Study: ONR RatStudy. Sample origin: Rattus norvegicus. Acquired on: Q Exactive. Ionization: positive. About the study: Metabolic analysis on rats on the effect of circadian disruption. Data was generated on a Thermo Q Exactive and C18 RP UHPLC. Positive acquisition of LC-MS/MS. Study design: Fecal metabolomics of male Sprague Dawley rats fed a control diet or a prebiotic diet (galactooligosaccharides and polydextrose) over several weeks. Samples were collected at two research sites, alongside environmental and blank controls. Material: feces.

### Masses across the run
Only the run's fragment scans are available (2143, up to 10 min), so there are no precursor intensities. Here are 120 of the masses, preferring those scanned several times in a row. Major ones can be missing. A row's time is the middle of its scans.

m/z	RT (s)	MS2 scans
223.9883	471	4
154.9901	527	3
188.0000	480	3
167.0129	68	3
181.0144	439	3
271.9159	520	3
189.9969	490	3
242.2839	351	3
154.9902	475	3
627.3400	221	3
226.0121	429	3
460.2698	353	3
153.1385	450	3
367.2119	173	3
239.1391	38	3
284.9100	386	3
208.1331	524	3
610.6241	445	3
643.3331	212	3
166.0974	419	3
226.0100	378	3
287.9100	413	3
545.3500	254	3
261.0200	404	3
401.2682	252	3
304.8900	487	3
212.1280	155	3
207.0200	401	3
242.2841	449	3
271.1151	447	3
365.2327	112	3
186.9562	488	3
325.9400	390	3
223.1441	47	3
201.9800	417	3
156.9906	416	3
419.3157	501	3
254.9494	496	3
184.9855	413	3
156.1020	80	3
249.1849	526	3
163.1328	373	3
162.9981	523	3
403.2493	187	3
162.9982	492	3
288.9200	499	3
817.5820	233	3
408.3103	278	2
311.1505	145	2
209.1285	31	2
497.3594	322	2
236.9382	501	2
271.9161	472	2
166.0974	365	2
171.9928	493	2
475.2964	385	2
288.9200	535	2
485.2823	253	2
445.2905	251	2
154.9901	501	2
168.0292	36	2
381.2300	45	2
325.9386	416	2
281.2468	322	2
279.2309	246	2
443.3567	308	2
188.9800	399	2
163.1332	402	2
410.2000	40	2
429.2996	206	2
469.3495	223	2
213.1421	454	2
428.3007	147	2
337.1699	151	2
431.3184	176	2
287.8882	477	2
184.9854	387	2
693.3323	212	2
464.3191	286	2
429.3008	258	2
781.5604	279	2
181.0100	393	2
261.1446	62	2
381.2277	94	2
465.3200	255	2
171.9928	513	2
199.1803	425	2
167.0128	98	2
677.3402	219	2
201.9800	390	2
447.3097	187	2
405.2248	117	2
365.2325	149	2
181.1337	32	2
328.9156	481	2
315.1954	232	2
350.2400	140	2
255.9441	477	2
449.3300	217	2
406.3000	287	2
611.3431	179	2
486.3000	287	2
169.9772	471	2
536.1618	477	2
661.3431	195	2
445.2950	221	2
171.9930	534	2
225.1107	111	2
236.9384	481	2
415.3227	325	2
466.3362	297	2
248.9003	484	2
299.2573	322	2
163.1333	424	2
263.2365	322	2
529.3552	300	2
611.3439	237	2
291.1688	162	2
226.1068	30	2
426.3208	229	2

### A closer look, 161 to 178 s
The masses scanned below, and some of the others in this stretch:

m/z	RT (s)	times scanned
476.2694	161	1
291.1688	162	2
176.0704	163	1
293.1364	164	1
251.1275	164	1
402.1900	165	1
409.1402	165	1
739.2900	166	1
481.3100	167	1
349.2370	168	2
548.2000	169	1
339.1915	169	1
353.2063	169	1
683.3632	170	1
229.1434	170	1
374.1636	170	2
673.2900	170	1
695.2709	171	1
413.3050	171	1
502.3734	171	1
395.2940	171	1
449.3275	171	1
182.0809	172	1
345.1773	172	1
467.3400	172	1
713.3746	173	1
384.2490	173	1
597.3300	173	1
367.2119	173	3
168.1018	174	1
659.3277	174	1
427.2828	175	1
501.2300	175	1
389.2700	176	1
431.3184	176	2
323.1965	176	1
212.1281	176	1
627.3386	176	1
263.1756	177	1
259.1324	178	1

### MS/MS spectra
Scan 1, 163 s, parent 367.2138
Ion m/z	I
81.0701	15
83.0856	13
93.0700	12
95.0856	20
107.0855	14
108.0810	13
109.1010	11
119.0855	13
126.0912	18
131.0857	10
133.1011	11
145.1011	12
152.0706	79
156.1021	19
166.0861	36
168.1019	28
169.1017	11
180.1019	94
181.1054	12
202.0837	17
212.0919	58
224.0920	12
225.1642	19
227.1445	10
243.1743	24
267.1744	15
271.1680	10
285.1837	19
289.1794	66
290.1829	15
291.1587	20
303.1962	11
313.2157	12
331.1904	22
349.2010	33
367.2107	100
Ion formula probably C20H31O6+. This scan alone may not settle the call.

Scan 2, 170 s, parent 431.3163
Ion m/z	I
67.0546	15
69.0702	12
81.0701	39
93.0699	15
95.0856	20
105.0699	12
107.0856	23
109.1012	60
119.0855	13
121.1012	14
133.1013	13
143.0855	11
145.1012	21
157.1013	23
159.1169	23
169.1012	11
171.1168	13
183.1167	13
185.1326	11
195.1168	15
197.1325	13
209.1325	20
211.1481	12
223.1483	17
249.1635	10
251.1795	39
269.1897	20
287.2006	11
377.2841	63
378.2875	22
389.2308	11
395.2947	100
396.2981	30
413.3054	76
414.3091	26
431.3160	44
Composition C27H43O4+; not identified further. Likely class: Steroids and steroid derivatives.
Annotated peaks: m/z 67.0546 C5H7+ | m/z 69.0702 C5H9+ | m/z 81.0701 C6H9+ | m/z 93.0699 C7H9+ | m/z 95.0856 C7H11+ | m/z 105.0699 C8H9+ | m/z 107.0856 C8H11+ | m/z 109.1012 C8H13+ | m/z 119.0855 C9H11+ | m/z 121.1012 C9H13+ | m/z 133.1013 C10H13+ | m/z 143.0855 C11H11+ | m/z 145.1012 C11H13+ | m/z 157.1013 C12H13+ | m/z 159.1169 C12H15+ | m/z 169.1012 C13H13+ | m/z 171.1168 C13H15+ | m/z 183.1167 C14H15+ | m/z 185.1326 C14H17+ | m/z 195.1168 C15H15+ | m/z 197.1325 C15H17+ | m/z 209.1325 C16H17+ | m/z 211.1481 C16H19+ | m/z 223.1483 C17H19+ | m/z 269.1897 C19H25O+ loss of C8H18O3 | m/z 287.2006 C19H27O2+ loss of C8H16O2 | m/z 377.2841 C27H37O+ loss of 3 H2O | m/z 395.2947 C27H39O2+ loss of 2 H2O | m/z 413.3054 C27H41O3+ loss of H2O | m/z 431.3160 precursor

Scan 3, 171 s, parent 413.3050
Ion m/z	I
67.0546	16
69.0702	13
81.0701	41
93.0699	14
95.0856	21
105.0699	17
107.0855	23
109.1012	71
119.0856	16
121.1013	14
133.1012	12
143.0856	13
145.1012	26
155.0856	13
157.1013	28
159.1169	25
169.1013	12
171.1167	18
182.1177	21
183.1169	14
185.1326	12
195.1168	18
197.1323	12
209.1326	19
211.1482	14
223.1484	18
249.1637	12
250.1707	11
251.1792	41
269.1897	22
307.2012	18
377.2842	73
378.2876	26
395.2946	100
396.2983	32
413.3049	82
Level 3: related to the [M+H-2H2O]+ ion of 5beta-Bufol, CC(CCCC(C)(O)CO)C1CCC2C3C(O)CC4CC(O)CCC4(C)C3CC(O)C12C, with -H4 (-4.0313 Da). That gives C27H41O3+. The scaffold is a hypothesis.
Annotated peaks: m/z 95.0856 C7H11+ | m/z 105.0699 C8H9+ | m/z 107.0855 C8H11+ | m/z 109.1012 C8H13+ | m/z 119.0856 C9H11+ | m/z 121.1013 C9H13+ | m/z 133.1012 C10H13+ | m/z 143.0856 C11H11+ | m/z 145.1012 C11H13+ | m/z 155.0856 C12H11+ | m/z 157.1013 C12H13+ | m/z 159.1169 C12H15+ | m/z 169.1013 C13H13+ | m/z 171.1167 C13H15+ | m/z 183.1169 C14H15+ | m/z 185.1326 C14H17+ | m/z 195.1168 C15H15+ | m/z 197.1323 C15H17+ | m/z 209.1326 C16H17+ | m/z 211.1482 C16H19+ | m/z 223.1484 C17H19+ loss of C10H22O3 | m/z 250.1707 C19H22+• | m/z 251.1792 C19H23+ loss of C8H18O3 | m/z 269.1897 C19H25O+ loss of C8H16O2 | m/z 377.2842 C27H37O+ loss of 2 H2O | m/z 395.2946 C27H39O2+ loss of H2O | m/z 413.3049 precursor

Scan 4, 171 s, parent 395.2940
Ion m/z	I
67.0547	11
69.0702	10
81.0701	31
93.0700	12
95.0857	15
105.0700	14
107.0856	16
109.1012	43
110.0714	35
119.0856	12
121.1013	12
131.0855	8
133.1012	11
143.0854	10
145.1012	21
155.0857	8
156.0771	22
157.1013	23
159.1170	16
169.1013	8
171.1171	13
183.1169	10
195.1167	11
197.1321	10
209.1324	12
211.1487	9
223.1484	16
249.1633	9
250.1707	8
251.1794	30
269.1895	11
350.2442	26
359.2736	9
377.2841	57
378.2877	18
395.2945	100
Composition C27H39O2+; not identified further. Likely class: Steroids and steroid derivatives.
Annotated peaks: m/z 67.0547 C5H7+ | m/z 69.0702 C5H9+ | m/z 81.0701 C6H9+ | m/z 93.0700 C7H9+ | m/z 95.0857 C7H11+ | m/z 105.0700 C8H9+ | m/z 107.0856 C8H11+ | m/z 109.1012 C8H13+ | m/z 119.0856 C9H11+ | m/z 121.1013 C9H13+ | m/z 131.0855 C10H11+ | m/z 133.1012 C10H13+ | m/z 143.0854 C11H11+ | m/z 145.1012 C11H13+ | m/z 155.0857 C12H11+ | m/z 157.1013 C12H13+ | m/z 159.1170 C12H15+ | m/z 169.1013 C13H13+ | m/z 171.1171 C13H15+ | m/z 183.1169 C14H15+ | m/z 195.1167 C15H15+ | m/z 197.1321 C15H17+ loss of C12H22O2 | m/z 209.1324 C16H17+ loss of C11H22O2 | m/z 211.1487 C16H19+ loss of C11H20O2 | m/z 223.1484 C17H19+ loss of C10H20O2 | m/z 249.1633 C19H21+ loss of C8H18O2 | m/z 250.1707 C19H22+• | m/z 251.1794 C19H23+ loss of C8H16O2 | m/z 269.1895 C19H25O+ loss of C8H14O | m/z 359.2736 C27H35+ loss of 2 H2O | m/z 377.2841 C27H37O+ loss of H2O | m/z 395.2945 precursor

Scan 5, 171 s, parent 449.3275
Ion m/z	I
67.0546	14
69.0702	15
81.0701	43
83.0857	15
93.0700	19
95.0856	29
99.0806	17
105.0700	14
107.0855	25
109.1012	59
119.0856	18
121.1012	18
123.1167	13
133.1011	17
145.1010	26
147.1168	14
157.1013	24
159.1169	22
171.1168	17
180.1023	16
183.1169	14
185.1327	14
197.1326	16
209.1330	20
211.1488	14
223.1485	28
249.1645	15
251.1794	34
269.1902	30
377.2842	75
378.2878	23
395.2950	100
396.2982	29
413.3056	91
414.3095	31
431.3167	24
Composition C27H45O5+; not identified further. Likely class: Steroids and steroid derivatives.
Annotated peaks: m/z 67.0546 C5H7+ | m/z 69.0702 C5H9+ | m/z 81.0701 C6H9+ | m/z 83.0857 C6H11+ | m/z 93.0700 C7H9+ | m/z 95.0856 C7H11+ | m/z 99.0806 C6H11O+ | m/z 105.0700 C8H9+ | m/z 107.0855 C8H11+ | m/z 109.1012 C8H13+ | m/z 119.0856 C9H11+ | m/z 121.1012 C9H13+ | m/z 123.1167 C9H15+ | m/z 133.1011 C10H13+ | m/z 145.1010 C11H13+ | m/z 147.1168 C11H15+ | m/z 157.1013 C12H13+ | m/z 159.1169 C12H15+ | m/z 171.1168 C13H15+ | m/z 183.1169 C14H15+ | m/z 185.1327 C14H17+ | m/z 197.1326 C15H17+ | m/z 209.1330 C16H17+ | m/z 211.1488 C16H19+ | m/z 223.1485 C17H19+ | m/z 377.2842 C27H37O+ | m/z 395.2950 C27H39O2+ loss of 3 H2O | m/z 413.3056 C27H41O3+ loss of 2 H2O | m/z 431.3167 C27H43O4+ loss of H2O

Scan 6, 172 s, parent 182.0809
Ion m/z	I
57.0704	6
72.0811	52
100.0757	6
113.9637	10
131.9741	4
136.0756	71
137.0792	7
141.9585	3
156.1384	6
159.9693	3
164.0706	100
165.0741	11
Composition C9H12NO3+; not identified further.
Annotated peaks: m/z 57.0704 C4H9+ loss of C5H3NO3 | m/z 100.0757 C5H10NO+ loss of C4H2O2 | m/z 136.0756 C8H10NO+ loss of CH2O2 | m/z 164.0706 C9H10NO2+ loss of H2O

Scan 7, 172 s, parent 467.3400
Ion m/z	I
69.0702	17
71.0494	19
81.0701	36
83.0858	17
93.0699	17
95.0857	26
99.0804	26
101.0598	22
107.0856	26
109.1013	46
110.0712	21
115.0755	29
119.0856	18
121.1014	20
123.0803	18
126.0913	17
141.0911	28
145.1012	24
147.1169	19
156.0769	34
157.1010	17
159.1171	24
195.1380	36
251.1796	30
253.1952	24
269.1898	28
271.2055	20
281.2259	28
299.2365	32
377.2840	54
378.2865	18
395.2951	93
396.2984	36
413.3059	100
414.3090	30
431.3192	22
Likely formula C27H46O6 ([M+H]+, ion C27H47O6+).
Annotated peaks: m/z 69.0702 C5H9+ | m/z 71.0494 C4H7O+ | m/z 81.0701 C6H9+ | m/z 83.0858 C6H11+ | m/z 93.0699 C7H9+ | m/z 95.0857 C7H11+ | m/z 99.0804 C6H11O+ | m/z 101.0598 C5H9O2+ | m/z 107.0856 C8H11+ | m/z 109.1013 C8H13+ | m/z 115.0755 C6H11O2+ | m/z 119.0856 C9H11+ | m/z 121.1014 C9H13+ | m/z 123.0803 C8H11O+ | m/z 141.0911 C8H13O2+ | m/z 145.1012 C11H13+ | m/z 147.1169 C11H15+ | m/z 157.1010 C12H13+ | m/z 159.1171 C12H15+ | m/z 195.1380 C12H19O2+ | m/z 251.1796 C19H23+ | m/z 253.1952 C19H25+ | m/z 377.2840 C27H37O+ | m/z 395.2951 C27H39O2+ | m/z 413.3059 C27H41O3+ loss of 3 H2O

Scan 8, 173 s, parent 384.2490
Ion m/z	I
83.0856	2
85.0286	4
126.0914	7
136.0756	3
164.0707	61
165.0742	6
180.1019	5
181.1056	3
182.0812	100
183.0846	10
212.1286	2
C19H34N3O5+ fits the precursor's mass; [M+H]+ of C19H33N3O5. Structure not assigned.
Annotated peaks: m/z 85.0286 C4H5O2+ | m/z 126.0914 C7H12NO+ | m/z 164.0707 C9H10NO2+ | m/z 180.1019 C10H14NO2+ | m/z 182.0812 C9H12NO3+

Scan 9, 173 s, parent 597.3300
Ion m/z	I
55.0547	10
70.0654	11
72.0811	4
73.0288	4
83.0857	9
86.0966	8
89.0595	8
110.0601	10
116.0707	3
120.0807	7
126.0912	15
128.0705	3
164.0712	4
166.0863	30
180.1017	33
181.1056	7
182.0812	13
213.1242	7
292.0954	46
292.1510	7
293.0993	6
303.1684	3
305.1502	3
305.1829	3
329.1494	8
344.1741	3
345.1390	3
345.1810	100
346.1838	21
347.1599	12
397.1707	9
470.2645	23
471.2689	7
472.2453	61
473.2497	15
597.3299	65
Fragments with one fitting formula: 120.0807 C8H10N+, 89.0595 C4H9O2+, 86.0966 C5H12N+, 83.0857 C6H11+, 70.0654 C4H8N+, 55.0547 C4H7+. No formula scored well. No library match.

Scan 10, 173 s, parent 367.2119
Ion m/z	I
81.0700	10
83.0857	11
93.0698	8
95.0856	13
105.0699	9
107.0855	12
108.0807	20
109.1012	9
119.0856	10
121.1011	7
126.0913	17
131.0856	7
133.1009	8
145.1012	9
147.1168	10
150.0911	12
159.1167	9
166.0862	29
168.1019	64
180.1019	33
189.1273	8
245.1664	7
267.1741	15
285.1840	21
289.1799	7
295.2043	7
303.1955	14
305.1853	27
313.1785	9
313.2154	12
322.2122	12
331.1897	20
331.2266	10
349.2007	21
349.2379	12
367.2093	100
Ion formula probably C20H31O6+.
Annotated peaks: m/z 81.0700 C6H9+ | m/z 83.0857 C6H11+ | m/z 93.0698 C7H9+ | m/z 95.0856 C7H11+ | m/z 105.0699 C8H9+ | m/z 107.0855 C8H11+ | m/z 109.1012 C8H13+ | m/z 119.0856 C9H11+ | m/z 121.1011 C9H13+ | m/z 131.0856 C10H11+ | m/z 133.1009 C10H13+ | m/z 145.1012 C11H13+ | m/z 147.1168 C11H15+ | m/z 159.1167 C12H15+ | m/z 189.1273 C13H17O+ loss of C7H14O5 | m/z 267.1741 C19H23O+ | m/z 285.1840 C19H25O2+ | m/z 289.1799 C18H25O3+ loss of C2H6O3 | m/z 303.1955 C19H27O3+ loss of CH2O2 + H2O | m/z 313.1785 C20H25O3+ loss of 3 H2O | m/z 322.2122 C19H30O4+• | m/z 331.1897 C20H27O4+ loss of 2 H2O | m/z 349.2007 C20H29O5+ loss of H2O | m/z 367.2093 precursor

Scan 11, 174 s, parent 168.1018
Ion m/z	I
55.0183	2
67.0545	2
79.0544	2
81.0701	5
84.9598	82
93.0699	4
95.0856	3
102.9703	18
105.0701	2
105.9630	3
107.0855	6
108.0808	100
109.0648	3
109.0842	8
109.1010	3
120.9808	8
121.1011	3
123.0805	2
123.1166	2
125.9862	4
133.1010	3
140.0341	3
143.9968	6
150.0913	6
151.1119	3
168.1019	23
Ion formula probably C9H14NO2+.
Annotated peaks: m/z 81.0701 C6H9+ loss of C3H5NO2 | m/z 93.0699 C7H9+ loss of C2H5NO2 | m/z 107.0855 C8H11+ loss of CH3NO2 | m/z 108.0808 C7H10N+ loss of C2H4O2 | m/z 150.0913 C9H12NO+ loss of H2O | m/z 168.1019 precursor

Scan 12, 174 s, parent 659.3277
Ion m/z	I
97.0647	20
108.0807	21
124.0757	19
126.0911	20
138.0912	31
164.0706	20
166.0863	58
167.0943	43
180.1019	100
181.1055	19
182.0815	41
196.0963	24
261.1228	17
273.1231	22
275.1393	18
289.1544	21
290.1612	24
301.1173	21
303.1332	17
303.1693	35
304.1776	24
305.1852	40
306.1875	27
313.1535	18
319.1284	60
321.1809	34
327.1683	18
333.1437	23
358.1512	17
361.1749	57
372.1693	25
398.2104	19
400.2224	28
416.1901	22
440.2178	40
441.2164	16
Fragments with one fitting formula: 108.0807 C7H10N+. No formula scored well. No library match.

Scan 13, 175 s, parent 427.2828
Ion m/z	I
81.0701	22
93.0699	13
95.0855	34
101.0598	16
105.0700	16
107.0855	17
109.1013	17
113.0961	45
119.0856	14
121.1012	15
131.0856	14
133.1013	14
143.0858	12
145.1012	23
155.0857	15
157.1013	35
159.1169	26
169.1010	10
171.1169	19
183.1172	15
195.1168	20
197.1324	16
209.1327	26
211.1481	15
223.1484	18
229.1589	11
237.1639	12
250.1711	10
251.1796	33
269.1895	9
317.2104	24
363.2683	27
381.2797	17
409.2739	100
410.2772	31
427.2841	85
Composition C27H39O4+; not identified further. Likely class: Steroids and steroid derivatives.
Annotated peaks: m/z 81.0701 C6H9+ | m/z 93.0699 C7H9+ | m/z 95.0855 C7H11+ | m/z 101.0598 C5H9O2+ | m/z 105.0700 C8H9+ | m/z 107.0855 C8H11+ | m/z 109.1013 C8H13+ | m/z 113.0961 C7H13O+ | m/z 119.0856 C9H11+ | m/z 121.1012 C9H13+ | m/z 131.0856 C10H11+ | m/z 133.1013 C10H13+ | m/z 143.0858 C11H11+ | m/z 145.1012 C11H13+ | m/z 155.0857 C12H11+ | m/z 157.1013 C12H13+ | m/z 159.1169 C12H15+ | m/z 169.1010 C13H13+ | m/z 171.1169 C13H15+ | m/z 183.1172 C14H15+ | m/z 195.1168 C15H15+ | m/z 197.1324 C15H17+ | m/z 209.1327 C16H17+ | m/z 211.1481 C16H19+ | m/z 223.1484 C17H19+ | m/z 229.1589 C16H21O+ loss of C11H18O3 | m/z 237.1639 C18H21+ loss of C9H18O4 | m/z 250.1711 C19H22+• | m/z 251.1796 C19H23+ loss of C8H16O4 | m/z 269.1895 C19H25O+ loss of C8H14O3 | m/z 317.2104 C20H29O3+ loss of C7H10O | m/z 363.2683 C26H35O+ loss of CH2O2 + H2O | m/z 381.2797 C26H37O2+ loss of CH2O2 | m/z 409.2739 C27H37O3+ loss of H2O | m/z 427.2841 precursor

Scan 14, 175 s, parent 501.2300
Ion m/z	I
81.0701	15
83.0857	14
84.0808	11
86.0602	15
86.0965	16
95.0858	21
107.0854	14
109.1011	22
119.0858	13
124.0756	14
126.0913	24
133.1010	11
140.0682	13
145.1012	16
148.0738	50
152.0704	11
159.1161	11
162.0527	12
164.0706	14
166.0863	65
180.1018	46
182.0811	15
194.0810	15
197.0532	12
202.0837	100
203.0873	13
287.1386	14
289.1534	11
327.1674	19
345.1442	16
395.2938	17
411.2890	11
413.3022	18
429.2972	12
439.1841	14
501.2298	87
Fragments with one fitting formula: 159.1161 C12H15+, 145.1012 C11H13+, 133.1010 C10H13+, 119.0858 C9H11+, 109.1011 C8H13+, 107.0854 C8H11+, 95.0858 C7H11+, 86.0965 C5H12N+, 86.0602 C4H8NO+, 84.0808 C5H10N+, 83.0857 C6H11+, 81.0701 C6H9+. No formula scored well. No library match.

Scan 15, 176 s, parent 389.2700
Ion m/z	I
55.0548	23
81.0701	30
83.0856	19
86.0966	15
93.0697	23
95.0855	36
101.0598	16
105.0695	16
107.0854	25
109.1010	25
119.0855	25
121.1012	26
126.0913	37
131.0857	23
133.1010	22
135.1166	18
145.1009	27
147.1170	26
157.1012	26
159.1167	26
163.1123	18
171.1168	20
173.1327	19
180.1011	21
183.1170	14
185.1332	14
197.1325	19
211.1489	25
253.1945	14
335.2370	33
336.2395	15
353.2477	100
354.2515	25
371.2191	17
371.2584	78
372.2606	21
Precursor loses H2O to 371.2584, 2 H2O to 353.2477, 3 H2O to 335.2370. Fragments with one fitting formula: 173.1327 C13H17+, 171.1168 C13H15+, 163.1123 C11H15O+, 159.1167 C12H15+, 157.1012 C12H13+, 147.1170 C11H15+, 145.1009 C11H13+, 135.1166 C10H15+, 133.1010 C10H13+, 131.0857 C10H11+, 121.1012 C9H13+, 119.0855 C9H11+, 109.1010 C8H13+, 107.0854 C8H11+, 105.0695 C8H9+, 95.0855 C7H11+, 93.0697 C7H9+, 86.0966 C5H12N+, 83.0856 C6H11+, 81.0701 C6H9+, 55.0548 C4H7+. No formula scored well. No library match.

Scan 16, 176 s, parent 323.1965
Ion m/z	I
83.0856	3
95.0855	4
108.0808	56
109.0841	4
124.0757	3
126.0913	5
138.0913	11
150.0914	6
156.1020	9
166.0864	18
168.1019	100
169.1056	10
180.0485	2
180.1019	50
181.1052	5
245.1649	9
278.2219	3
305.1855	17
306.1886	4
Ion formula probably C17H27N2O4+.
Annotated peaks: m/z 108.0808 C7H10N+ | m/z 126.0913 C7H12NO+ loss of C10H15NO3 | m/z 138.0913 C8H12NO+ loss of C9H15NO3 | m/z 150.0914 C9H12NO+ loss of C8H15NO3 | m/z 156.1020 C8H14NO2+ loss of C9H13NO2 | m/z 166.0864 C9H12NO2+ loss of C8H15NO2 | m/z 168.1019 C9H14NO2+ loss of C8H13NO2 | m/z 180.1019 C10H14NO2+ loss of C7H13NO2 | m/z 245.1649 C15H21N2O+ loss of C2H6O3 | m/z 305.1855 C17H25N2O3+ loss of H2O

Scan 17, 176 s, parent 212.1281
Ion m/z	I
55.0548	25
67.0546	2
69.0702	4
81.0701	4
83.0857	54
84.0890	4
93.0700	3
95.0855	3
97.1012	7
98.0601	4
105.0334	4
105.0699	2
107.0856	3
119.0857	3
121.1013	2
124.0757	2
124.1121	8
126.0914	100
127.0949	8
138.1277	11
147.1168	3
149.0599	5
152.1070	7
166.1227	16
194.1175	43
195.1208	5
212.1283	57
Composition C11H18NO3+; not identified further.
Annotated peaks: m/z 55.0548 C4H7+ loss of C7H11NO3 | m/z 83.0857 C6H11+ loss of C5H7NO3 | m/z 97.1012 C7H13+ loss of C4H5NO3 | m/z 98.0601 C5H8NO+ loss of C6H10O2 | m/z 124.1121 C8H14N+ loss of C3H4O3 | m/z 126.0914 C7H12NO+ loss of C4H6O2 | m/z 138.1277 C9H16N+ loss of C2H2O3 | m/z 149.0599 C9H9O2+ | m/z 152.1070 C9H14NO+ loss of C2H4O2 | m/z 166.1227 C10H16NO+ loss of CH2O2 | m/z 194.1175 C11H16NO2+ loss of H2O | m/z 212.1283 precursor

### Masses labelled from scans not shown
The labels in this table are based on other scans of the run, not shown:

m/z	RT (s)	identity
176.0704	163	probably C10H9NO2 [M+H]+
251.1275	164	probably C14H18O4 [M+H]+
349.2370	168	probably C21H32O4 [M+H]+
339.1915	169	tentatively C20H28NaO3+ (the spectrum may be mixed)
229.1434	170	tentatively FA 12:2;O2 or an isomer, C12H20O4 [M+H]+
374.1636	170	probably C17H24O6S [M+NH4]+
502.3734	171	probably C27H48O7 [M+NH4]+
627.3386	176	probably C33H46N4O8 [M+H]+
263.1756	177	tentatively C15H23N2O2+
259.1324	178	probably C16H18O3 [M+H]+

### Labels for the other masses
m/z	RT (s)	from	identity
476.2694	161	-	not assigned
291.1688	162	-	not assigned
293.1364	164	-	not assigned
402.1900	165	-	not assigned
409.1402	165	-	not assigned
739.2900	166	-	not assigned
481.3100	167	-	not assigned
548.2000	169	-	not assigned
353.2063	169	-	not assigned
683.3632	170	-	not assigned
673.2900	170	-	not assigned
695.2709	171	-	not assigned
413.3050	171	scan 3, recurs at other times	C27H41O3+ (perhaps background, or a peak's tail)
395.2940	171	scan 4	C27H39O2+
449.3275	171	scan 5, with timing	probably [M+H-H2O]+ of the molecule that gives 467.3400 (C27H46O6)
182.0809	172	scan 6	C9H12NO3+
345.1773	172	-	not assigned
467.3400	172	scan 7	probably C27H46O6 [M+H]+
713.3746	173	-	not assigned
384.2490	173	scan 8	probably C19H33N3O5 [M+H]+
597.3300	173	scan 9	not assigned
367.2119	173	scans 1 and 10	tentatively C20H31O6+
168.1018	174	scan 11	tentatively C9H14NO2+
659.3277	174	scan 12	not assigned
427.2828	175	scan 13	C27H39O4+
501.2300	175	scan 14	not assigned
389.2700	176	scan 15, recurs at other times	not assigned (perhaps background, or a peak's tail)
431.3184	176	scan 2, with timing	probably [M+H-2H2O]+ of the molecule that gives 467.3400 (C27H46O6)
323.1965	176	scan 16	tentatively C17H27N2O4+
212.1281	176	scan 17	C11H18NO3+

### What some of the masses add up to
- At 172 s, 3 masses probably come from one molecule, C27H46O6: 467.3400 [M+H]+, 449.3275 [M+H-H2O]+ and 431.3184 [M+H-2H2O]+.